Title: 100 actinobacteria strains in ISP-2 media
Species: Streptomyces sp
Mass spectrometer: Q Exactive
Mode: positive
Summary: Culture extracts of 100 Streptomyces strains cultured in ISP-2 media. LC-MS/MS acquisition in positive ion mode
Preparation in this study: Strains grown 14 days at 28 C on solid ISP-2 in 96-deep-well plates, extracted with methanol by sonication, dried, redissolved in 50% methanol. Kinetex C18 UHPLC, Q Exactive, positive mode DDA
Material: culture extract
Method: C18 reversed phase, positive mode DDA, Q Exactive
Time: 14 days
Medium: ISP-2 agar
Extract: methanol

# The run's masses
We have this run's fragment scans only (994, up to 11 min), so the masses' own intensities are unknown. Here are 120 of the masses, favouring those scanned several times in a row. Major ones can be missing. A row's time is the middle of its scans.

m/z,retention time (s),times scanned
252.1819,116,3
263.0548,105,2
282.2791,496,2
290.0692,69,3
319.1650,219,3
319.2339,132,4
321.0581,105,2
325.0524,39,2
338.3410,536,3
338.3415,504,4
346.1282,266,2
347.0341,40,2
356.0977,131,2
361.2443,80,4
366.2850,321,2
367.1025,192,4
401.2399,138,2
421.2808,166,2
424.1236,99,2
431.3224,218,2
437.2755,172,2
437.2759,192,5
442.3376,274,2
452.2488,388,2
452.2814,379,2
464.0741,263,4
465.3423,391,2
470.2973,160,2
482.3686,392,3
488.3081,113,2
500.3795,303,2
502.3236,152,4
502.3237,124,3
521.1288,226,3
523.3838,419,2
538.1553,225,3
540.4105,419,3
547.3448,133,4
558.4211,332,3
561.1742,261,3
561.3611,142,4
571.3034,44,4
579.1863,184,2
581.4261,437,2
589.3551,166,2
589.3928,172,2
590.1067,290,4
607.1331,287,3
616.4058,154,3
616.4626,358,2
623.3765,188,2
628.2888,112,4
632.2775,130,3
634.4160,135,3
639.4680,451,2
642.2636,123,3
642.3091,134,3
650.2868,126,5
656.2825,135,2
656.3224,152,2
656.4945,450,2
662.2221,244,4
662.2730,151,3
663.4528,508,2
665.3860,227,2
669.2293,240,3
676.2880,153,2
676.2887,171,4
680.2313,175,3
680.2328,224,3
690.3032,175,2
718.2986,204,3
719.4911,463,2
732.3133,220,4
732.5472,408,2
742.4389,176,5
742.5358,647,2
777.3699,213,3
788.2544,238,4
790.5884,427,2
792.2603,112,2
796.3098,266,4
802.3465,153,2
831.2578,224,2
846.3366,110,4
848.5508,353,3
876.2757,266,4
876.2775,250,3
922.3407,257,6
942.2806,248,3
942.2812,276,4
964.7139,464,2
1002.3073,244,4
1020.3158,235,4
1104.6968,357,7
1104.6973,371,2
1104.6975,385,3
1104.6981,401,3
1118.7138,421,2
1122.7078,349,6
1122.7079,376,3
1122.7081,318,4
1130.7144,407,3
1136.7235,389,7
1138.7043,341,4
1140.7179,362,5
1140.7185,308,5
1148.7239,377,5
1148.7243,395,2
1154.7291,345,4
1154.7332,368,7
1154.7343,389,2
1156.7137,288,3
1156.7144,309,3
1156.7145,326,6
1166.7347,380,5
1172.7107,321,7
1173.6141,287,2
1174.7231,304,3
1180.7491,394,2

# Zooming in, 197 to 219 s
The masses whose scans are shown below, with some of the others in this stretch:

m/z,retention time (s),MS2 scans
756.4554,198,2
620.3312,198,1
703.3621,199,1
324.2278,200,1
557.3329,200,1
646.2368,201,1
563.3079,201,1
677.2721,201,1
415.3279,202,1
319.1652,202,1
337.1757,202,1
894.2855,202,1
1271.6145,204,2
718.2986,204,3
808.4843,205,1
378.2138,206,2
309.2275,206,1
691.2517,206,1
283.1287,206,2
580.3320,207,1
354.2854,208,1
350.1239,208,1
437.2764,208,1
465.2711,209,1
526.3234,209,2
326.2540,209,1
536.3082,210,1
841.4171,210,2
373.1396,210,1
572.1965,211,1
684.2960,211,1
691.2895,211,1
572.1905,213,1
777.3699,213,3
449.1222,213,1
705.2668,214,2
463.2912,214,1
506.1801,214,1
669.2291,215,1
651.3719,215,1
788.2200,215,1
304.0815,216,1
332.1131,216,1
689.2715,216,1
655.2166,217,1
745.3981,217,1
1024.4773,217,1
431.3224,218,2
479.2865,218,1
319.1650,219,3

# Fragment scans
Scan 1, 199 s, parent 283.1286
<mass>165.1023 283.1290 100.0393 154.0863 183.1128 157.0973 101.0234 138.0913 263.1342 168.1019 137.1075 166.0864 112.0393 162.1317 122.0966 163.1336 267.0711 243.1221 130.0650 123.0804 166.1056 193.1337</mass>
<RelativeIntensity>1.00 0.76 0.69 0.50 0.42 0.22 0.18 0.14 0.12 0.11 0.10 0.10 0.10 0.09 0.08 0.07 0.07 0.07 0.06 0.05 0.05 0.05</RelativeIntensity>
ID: Ion formula C13H19N2O5+; adduct and structure open.
Peak assignments: 283.1290: C13H19N2O5+ (precursor) | 243.1221: C12H19O5+ loss of CN2 | 193.1337: C11H17N2O+ loss of C2H2O4 | 183.1128: C9H15N2O2+ | 168.1019: C9H14NO2+ | 166.0864: C9H12NO2+ | 165.1023: C9H13N2O+ | 157.0973: C7H13N2O2+ | 154.0863: C8H12NO2+ | 138.0913: C8H12NO+ | 137.1075: C8H13N2+ | 130.0650: C9H8N+ | 123.0804: C8H11O+ | 122.0966: C8H12N+ | 112.0393: C5H6NO2+ | 101.0234: C4H5O3+ | 100.0393: C4H6NO2+

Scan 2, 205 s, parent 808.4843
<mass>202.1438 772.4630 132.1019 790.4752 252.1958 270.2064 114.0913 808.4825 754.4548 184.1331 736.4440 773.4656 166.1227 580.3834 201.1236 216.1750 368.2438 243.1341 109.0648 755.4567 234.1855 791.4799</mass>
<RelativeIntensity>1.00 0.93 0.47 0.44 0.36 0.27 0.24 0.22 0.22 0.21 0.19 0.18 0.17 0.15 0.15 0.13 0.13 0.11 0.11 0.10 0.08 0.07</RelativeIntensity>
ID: Best ion formula, uncertain: C43H70NO13+.
Possible structures for C43H69NO13 [M+H]+ (probability): CCC1C=C(C)C(O)C(C)CC(OC)C2OC(O)(C(=O)C(=O)N3CCCCC3C(=O)OC(C(C)=CC3CCC(O)C(OC)C3)C(C)C(O)CC1=O)C(C)CC2OC 38% | something else 62%
Peak assignments: 808.4825: C43H70NO13+ (precursor) | 790.4752: C43H68NO12+ loss of H2O | 772.4630: C43H66NO11+ loss of 2 H2O | 754.4548: C43H64NO10+ loss of 3 H2O | 736.4440: C43H62NO9+ | 580.3834: C32H54NO8+ | 368.2438: C20H34NO5+ | 270.2064: C15H28NO3+ | 252.1958: C15H26NO2+ | 234.1855: C15H24NO+ | 216.1750: C15H22N+ | 202.1438: C10H20NO3+ | 184.1331: C10H18NO2+ | 166.1227: C10H16NO+ | 132.1019: C6H14NO2+ | 114.0913: C6H12NO+ | 109.0648: C7H9O+

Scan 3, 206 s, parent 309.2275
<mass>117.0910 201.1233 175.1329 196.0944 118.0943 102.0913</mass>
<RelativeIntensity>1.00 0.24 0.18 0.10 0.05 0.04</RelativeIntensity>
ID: Ion C15H33O6+, likely [M+H]+ of C15H32O6; structure open. Likely class: Organooxygen compounds.
Possible structures for C15H32O6 [M+H]+ (probability): PPG (5), CC(O)COC(C)COC(C)COC(C)COC(C)CO 19% | OCCCOCCCOCCCOCCCOCCCO 10% | CC(O)COCC(C)OC(C)COCC(C)OC(C)CO 8% | CC(O)COC(C)COCC(C)OCC(C)OCC(C)O 5% | CC(O)COCC(C)OCC(C)OCC(C)OCC(C)O (in silico) 3% | something else 55%
Peak assignments: 175.1329: C9H19O3+ | 117.0910: C6H13O2+

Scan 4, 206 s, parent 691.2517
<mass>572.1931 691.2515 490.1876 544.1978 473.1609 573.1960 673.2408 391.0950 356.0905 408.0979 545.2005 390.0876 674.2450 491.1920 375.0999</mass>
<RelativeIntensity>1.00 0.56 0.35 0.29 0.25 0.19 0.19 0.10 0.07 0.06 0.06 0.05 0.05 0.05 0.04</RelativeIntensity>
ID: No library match. Formula candidates: C33H40FN2O13+, score 0.88; C36H39N2O12+, score 0.10. Top candidate: [M+H]+ of C33H39FN2O13. Under C33H40FN2O13+: assigned product ions: 673.2408 C33H38FN2O12+, 473.1609 C25H26FO8+, 391.0950 C18H16FN2O7+. Mass differences fit H2O to 673.2408.

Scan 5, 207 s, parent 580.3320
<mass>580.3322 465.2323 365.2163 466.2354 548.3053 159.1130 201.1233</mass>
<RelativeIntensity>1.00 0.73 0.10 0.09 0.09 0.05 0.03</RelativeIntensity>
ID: Ion C26H47N5NaO8+, likely [M+Na]+ of C26H47N5O8; structure open. Another ion of the same compound would help confirm this.
Peak assignments: 580.3322: C26H47N5NaO8+ (precursor) | 548.3053: C25H43N5NaO7+ loss of CH4O | 465.2323: C20H34N4NaO7+ | 201.1233: C9H17N2O3+ | 159.1130: C7H15N2O2+

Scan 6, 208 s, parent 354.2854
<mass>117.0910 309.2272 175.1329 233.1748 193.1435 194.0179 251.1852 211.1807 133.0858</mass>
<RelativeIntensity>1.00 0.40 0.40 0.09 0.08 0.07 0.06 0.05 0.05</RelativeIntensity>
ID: Ion C17H40NO6+, likely [M+NH4]+ of C17H36O6; structure open. Likely class: Organooxygen compounds.
Possible structures for C17H36O6 [M+NH4]+ (probability): CCOCC(C)OCC(C)OCC(C)OCC(C)OCC(C)O 43% | CCOC(C)COC(C)COC(C)COC(C)COC(C)CO 11% | CCOCCCOCCCOCCCOCCCOCCCO (in silico) 3% | something else 43%
Peak assignments: 309.2272: C15H33O6+ loss of C2H7N | 251.1852: C12H27O5+ | 193.1435: C9H21O4+ | 175.1329: C9H19O3+ | 133.0858: C6H13O3+ | 117.0910: C6H13O2+

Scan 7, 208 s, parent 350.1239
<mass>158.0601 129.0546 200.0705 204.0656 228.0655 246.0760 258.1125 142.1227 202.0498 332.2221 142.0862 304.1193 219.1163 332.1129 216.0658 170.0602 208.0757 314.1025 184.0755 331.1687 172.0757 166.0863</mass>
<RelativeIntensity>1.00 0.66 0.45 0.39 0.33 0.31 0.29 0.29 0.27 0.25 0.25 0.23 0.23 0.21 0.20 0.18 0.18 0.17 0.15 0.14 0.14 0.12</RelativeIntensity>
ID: Ion C17H20NO7+, likely [M+H]+ of C17H19NO7; structure open.
Peak assignments: 332.1129: C17H18NO6+ loss of H2O | 314.1025: C17H16NO5+ loss of 2 H2O | 304.1193: C16H18NO5+ loss of CH2O2 | 258.1125: C15H16NO3+ loss of C2H4O4 | 246.0760: C13H12NO4+ | 228.0655: C13H10NO3+ | 216.0658: C12H10NO3+ | 208.0757: C14H10NO+ | 204.0656: C11H10NO3+ | 202.0498: C11H8NO3+ | 200.0705: C12H10NO2+ | 184.0755: C12H10NO+ | 172.0757: C11H10NO+ | 170.0602: C11H8NO+ | 166.0863: C9H12NO2+ | 158.0601: C10H8NO+ | 142.0862: C7H12NO2+ | 129.0546: C6H9O3+

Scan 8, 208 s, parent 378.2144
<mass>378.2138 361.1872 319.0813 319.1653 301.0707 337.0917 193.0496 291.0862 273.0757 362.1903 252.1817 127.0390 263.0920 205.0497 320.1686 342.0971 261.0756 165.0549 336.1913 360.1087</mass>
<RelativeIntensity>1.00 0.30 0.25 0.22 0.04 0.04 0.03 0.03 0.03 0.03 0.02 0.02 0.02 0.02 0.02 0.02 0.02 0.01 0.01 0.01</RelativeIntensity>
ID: Best ion formula, uncertain: C18H28N5O4+. This scan alone may not settle the call.
Peak assignments: 378.2138: C18H28N5O4+ (precursor) | 361.1872: C18H25N4O4+ loss of NH3 | 336.1913: C17H26N3O4+ loss of CH2N2 | 319.1653: C17H23N2O4+ loss of CH5N3 | 252.1817: C12H22N5O+ | 205.0497: C11H9O4+ | 193.0496: C10H9O4+ | 165.0549: C9H9O3+ | 127.0390: C6H7O3+

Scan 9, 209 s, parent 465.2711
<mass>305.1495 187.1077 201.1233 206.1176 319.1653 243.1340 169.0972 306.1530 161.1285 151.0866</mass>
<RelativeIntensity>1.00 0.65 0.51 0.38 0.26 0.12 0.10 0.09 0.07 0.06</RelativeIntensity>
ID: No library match. Formula candidates: C23H37N4O6+, score 0.19. Low-mass fragments fit 169.0972 C8H13N2O2+, 161.1285 C7H17N2O2+, 151.0866 C8H11N2O+.

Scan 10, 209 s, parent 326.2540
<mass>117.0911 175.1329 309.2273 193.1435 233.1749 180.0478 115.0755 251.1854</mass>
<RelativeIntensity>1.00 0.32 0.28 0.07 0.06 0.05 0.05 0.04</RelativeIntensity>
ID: Appears at about the same time as scan 3, and together they fit one molecule, C15H32O6, as [M+H]+ there and [M+NH4]+ here. [M+NH4]+ of C15H32O6; a weak lead is PPG (5), CC(O)COC(C)COC(C)COC(C)COC(C)CO or something close to it. Likely class: Organooxygen compounds.
Possible structures for C15H32O6 [M+NH4]+ (probability): PPG (5), CC(O)COC(C)COC(C)COC(C)COC(C)CO 33% | OCCCOCCCOCCCOCCCOCCCO 22% | CC(O)COCC(C)OCC(C)OCC(C)OCC(C)O (in silico) 6% | CC(O)COC(C)COCC(C)OCC(C)OCC(C)O 4% | CC(O)COCC(C)OC(C)COCC(C)OC(C)CO 3% | something else 32%
Peak assignments: 309.2273: C15H33O6+ loss of NH3 | 251.1854: C12H27O5+ loss of C3H9NO | 233.1749: C12H25O4+ | 193.1435: C9H21O4+ | 175.1329: C9H19O3+ | 117.0911: C6H13O2+ | 115.0755: C6H11O2+

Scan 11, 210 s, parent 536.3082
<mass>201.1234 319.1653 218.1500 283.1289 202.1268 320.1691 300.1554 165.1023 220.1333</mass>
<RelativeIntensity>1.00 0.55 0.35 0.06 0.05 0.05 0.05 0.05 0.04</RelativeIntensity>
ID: Best ion formula, uncertain: C26H42N5O7+. Another ion of the same compound would help confirm this.
Peak assignments: 319.1653: C17H23N2O4+ | 300.1554: C13H22N3O5+ | 283.1289: C13H19N2O5+ | 220.1333: C13H18NO2+ | 218.1500: C9H20N3O3+ | 201.1234: C9H17N2O3+ | 165.1023: C9H13N2O+

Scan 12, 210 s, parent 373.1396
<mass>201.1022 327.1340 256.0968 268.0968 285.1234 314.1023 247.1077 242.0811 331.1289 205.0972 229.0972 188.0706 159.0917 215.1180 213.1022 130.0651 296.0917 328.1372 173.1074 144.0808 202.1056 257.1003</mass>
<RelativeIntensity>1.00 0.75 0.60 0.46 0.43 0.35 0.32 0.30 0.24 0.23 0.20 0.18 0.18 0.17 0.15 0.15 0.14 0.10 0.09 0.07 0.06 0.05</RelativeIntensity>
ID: Ion C19H21N2O6+, likely [M+H]+ of C19H20N2O6; structure open.
Peak assignments: 331.1289: C17H19N2O5+ loss of C2H2O | 327.1340: C18H19N2O4+ loss of CH2O2 | 314.1023: C17H16NO5+ loss of C2H5NO | 296.0917: C17H14NO4+ loss of C2H7NO2 | 285.1234: C16H17N2O3+ loss of C3H4O3 | 268.0968: C16H14NO3+ | 256.0968: C15H14NO3+ | 247.1077: C13H15N2O3+ | 242.0811: C14H12NO3+ | 229.0972: C13H13N2O2+ | 215.1180: C13H15N2O+ | 213.1022: C13H13N2O+ | 205.0972: C11H13N2O2+ | 201.1022: C12H13N2O+ | 188.0706: C11H10NO2+ | 173.1074: C11H13N2+ | 159.0917: C10H11N2+ | 144.0808: C10H10N+ | 130.0651: C9H8N+

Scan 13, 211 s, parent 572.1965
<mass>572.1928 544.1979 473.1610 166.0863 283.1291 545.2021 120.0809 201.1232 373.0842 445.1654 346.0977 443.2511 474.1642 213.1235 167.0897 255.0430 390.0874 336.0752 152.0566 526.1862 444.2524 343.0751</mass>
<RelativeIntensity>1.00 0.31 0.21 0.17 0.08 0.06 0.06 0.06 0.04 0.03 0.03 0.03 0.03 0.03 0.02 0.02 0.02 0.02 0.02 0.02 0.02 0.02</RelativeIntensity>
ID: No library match. No formula scored well. Low-mass fragments fit 120.0809 C8H10N+. Often a marker: 120.0809 (phenylalanine immonium); isomers are possible.

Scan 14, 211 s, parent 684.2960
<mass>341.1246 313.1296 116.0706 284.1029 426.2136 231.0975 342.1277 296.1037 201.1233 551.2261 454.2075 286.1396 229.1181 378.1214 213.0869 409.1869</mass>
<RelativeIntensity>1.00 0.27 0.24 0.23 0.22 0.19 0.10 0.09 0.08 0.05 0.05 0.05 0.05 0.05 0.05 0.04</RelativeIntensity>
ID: Ion C32H42N7O10+, likely [M+H]+ of C32H41N7O10; structure open. Likely class: Polypeptides.
Peak assignments: 296.1037: C16H14N3O3+ | 286.1396: C12H20N3O5+ | 284.1029: C15H14N3O3+ | 231.0975: C9H15N2O5+ | 229.1181: C10H17N2O4+ | 213.0869: C9H13N2O4+ | 201.1233: C9H17N2O3+ | 116.0706: C5H10NO2+

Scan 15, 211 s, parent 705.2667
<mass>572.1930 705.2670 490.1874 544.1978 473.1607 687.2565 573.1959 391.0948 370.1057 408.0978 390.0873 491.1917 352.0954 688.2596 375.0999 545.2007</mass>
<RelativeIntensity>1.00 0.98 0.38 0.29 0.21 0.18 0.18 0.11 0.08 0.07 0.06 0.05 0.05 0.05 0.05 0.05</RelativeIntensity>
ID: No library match. Formula candidates: C37H41N2O12+, score 0.38. Mass differences fit H2O to 687.2565.

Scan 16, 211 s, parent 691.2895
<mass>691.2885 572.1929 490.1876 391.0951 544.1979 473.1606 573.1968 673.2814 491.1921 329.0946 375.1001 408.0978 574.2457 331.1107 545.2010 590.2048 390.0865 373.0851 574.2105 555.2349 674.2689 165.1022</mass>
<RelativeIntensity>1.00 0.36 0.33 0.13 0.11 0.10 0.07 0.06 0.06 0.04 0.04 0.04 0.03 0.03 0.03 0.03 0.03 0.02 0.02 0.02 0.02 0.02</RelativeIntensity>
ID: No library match. Formula candidates: C34H47N2O11S+, score 0.09. Mass differences fit H2O to 673.2814.

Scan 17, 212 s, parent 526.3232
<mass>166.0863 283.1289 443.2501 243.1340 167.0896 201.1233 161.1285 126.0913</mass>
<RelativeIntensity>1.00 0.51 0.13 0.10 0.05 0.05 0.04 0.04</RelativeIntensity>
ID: Ion C25H44N5O7+, likely [M+H]+ of C25H43N5O7; structure open.
Peak assignments: 443.2501: C20H35N4O7+ loss of C5H9N | 283.1289: C13H19N2O5+ | 243.1340: C11H19N2O4+ | 201.1233: C9H17N2O3+ | 166.0863: C9H12NO2+ | 161.1285: C7H17N2O2+ | 126.0913: C7H12NO+

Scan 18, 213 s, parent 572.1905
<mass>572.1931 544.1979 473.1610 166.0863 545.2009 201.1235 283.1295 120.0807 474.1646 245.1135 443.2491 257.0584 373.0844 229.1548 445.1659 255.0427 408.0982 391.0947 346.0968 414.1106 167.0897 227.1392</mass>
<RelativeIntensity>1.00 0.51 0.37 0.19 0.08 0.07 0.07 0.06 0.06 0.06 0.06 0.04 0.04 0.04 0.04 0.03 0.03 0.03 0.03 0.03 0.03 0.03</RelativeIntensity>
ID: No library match. Formula candidates: C24H34N3O11S+, score 0.51. Top candidate: [M+H]+ of C24H33N3O11S. Under C24H34N3O11S+: fragments: 544.1979 C23H34N3O10S+, 391.0947 C18H19N2O6S+, 346.0968 C14H20NO7S+, 283.1295 C13H19N2O5+, 245.1135 C10H17N2O5+, 229.1548 C11H21N2O3+, 227.1392 C11H19N2O3+, 201.1235 C9H17N2O3+, 166.0863 C9H12NO2+, 120.0807 C8H10N+.

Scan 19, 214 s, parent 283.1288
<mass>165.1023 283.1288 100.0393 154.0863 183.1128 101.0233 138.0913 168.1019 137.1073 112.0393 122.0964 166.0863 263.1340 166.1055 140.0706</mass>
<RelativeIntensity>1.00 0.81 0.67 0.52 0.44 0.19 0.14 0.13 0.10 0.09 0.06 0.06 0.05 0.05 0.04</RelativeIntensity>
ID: Ion formula C13H19N2O5+; adduct and structure open.
Peak assignments: 283.1288: C13H19N2O5+ (precursor) | 183.1128: C9H15N2O2+ | 168.1019: C9H14NO2+ | 166.0863: C9H12NO2+ | 165.1023: C9H13N2O+ | 154.0863: C8H12NO2+ | 140.0706: C7H10NO2+ | 138.0913: C8H12NO+ | 137.1073: C8H13N2+ | 122.0964: C8H12N+ | 112.0393: C5H6NO2+ | 101.0233: C4H5O3+ | 100.0393: C4H6NO2+

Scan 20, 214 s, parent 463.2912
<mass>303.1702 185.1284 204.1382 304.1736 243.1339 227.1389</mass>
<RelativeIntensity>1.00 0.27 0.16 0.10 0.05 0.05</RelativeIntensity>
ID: Ion C24H39N4O5+, likely [M+H]+ of C24H38N4O5; structure open.
Possible structures for C24H38N4O5 [M+H]+ (probability): CC(=O)NCCCCCN(O)C(=O)CCC(=O)NCCCCCNC(=O)Cc1ccccc1 (in silico) 10% | CC(=O)N(O)CCCCCNC(=O)CCC(=O)N(O)CCCCc1cccc(CC2CC2)n1 9% | something else 81%
Peak assignments: 303.1702: C17H23N2O3+ | 243.1339: C11H19N2O4+ | 227.1389: C11H19N2O3+ | 204.1382: C13H18NO+ | 185.1284: C9H17N2O2+

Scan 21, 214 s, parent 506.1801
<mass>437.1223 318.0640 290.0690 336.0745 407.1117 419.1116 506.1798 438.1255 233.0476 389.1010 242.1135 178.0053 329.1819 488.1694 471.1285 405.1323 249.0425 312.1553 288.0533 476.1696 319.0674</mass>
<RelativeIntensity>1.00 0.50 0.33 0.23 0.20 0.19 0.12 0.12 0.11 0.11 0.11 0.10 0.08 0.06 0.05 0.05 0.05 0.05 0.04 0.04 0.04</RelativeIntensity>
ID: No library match. Formula candidates: C20H32N3O10S+, score 0.10.

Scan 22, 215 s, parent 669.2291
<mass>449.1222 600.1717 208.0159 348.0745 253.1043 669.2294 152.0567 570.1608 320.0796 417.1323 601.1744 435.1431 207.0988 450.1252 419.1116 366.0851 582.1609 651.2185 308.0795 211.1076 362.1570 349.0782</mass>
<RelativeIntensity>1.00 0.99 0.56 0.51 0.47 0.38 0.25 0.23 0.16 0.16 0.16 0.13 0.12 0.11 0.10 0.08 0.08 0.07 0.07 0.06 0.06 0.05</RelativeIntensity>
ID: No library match. No formula scored well.

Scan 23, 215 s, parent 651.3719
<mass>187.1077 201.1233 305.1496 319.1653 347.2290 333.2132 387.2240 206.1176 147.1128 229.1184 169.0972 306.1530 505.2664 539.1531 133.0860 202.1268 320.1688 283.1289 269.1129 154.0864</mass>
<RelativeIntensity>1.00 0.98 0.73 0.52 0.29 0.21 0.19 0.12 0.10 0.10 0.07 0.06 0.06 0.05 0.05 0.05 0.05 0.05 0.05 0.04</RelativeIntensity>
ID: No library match. No formula scored well. Low-mass fragments fit 169.0972 C8H13N2O2+, 147.1128 C6H15N2O2+, 133.0860 C6H13O3+.

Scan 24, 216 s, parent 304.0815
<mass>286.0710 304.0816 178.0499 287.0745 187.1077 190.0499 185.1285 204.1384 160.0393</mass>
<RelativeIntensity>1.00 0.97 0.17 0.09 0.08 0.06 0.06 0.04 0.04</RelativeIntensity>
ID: Ion C15H14NO6+, likely [M+H]+ of C15H13NO6; structure open.
Peak assignments: 304.0816: C15H14NO6+ (precursor) | 286.0710: C15H12NO5+ loss of H2O | 190.0499: C10H8NO3+ | 178.0499: C9H8NO3+ | 160.0393: C9H6NO2+

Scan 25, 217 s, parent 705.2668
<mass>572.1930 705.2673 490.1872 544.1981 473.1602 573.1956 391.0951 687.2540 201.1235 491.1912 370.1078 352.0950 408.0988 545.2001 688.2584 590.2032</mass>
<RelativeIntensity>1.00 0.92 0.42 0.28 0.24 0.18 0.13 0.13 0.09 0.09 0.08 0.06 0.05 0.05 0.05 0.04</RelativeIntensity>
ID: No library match. Formula candidates: C34H42FN2O13+, score 0.80; C37H41N2O12+, score 0.16. Top candidate: [M+H]+ of C34H41FN2O13. Under C34H42FN2O13+: fragment formulas: 687.2540 C34H40FN2O12+, 473.1602 C25H26FO8+, 391.0951 C18H16FN2O7+, 201.1235 C9H17N2O3+.

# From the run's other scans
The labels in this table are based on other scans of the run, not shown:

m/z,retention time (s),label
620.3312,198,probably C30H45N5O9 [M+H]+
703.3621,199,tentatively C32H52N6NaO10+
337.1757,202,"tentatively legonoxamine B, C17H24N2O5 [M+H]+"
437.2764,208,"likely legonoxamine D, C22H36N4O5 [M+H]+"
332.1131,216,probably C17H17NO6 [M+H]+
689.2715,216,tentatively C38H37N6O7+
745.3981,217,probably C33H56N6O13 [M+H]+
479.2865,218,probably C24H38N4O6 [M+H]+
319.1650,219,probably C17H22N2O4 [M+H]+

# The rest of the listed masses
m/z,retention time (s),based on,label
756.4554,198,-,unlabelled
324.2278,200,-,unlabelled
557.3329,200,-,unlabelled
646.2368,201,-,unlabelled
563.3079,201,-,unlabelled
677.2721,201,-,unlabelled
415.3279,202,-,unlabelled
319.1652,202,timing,probably [M+H-H2O]+ of the molecule that gives 337.1757 (tentatively legonoxamine B)
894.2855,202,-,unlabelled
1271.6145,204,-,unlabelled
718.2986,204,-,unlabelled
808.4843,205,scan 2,tentatively C43H70NO13+
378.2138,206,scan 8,tentatively C18H28N5O4+
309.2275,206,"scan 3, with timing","probably [M+H]+ of the molecule that gives 326.2540 (tentatively PPG (5) or an isomer), usually a lab contaminant"
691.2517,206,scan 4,unlabelled
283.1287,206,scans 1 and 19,C13H19N2O5+
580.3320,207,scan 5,probably C26H47N5O8 [M+Na]+
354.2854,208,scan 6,probably C17H36O6 [M+NH4]+
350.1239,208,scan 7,probably C17H19NO7 [M+H]+
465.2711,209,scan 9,unlabelled
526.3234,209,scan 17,probably C25H43N5O7 [M+H]+
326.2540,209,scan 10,"tentatively PPG (5) or an isomer, C15H32O6 [M+NH4]+, usually a lab contaminant"
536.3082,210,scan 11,tentatively C26H42N5O7+
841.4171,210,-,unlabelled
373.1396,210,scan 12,probably C19H20N2O6 [M+H]+
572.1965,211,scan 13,unlabelled
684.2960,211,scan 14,probably C32H41N7O10 [M+H]+
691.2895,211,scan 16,unlabelled
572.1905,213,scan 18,unlabelled
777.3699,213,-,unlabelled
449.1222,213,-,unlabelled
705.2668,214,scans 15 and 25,unlabelled
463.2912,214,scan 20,probably C24H38N4O5 [M+H]+
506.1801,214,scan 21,unlabelled
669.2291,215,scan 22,unlabelled
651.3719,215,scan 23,unlabelled
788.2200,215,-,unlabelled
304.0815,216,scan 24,probably C15H13NO6 [M+H]+
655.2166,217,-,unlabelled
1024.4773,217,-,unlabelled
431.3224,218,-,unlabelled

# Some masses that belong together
- At 202 s, 2 masses probably come from one molecule, tentatively legonoxamine B (C17H24N2O5): 337.1757 [M+H]+ and 319.1652 [M+H-H2O]+.
- At 209 s, 2 masses probably come from one molecule, tentatively PPG (5) or an isomer (C15H32O6), usually a lab contaminant: 326.2540 [M+NH4]+ and 309.2275 [M+H]+.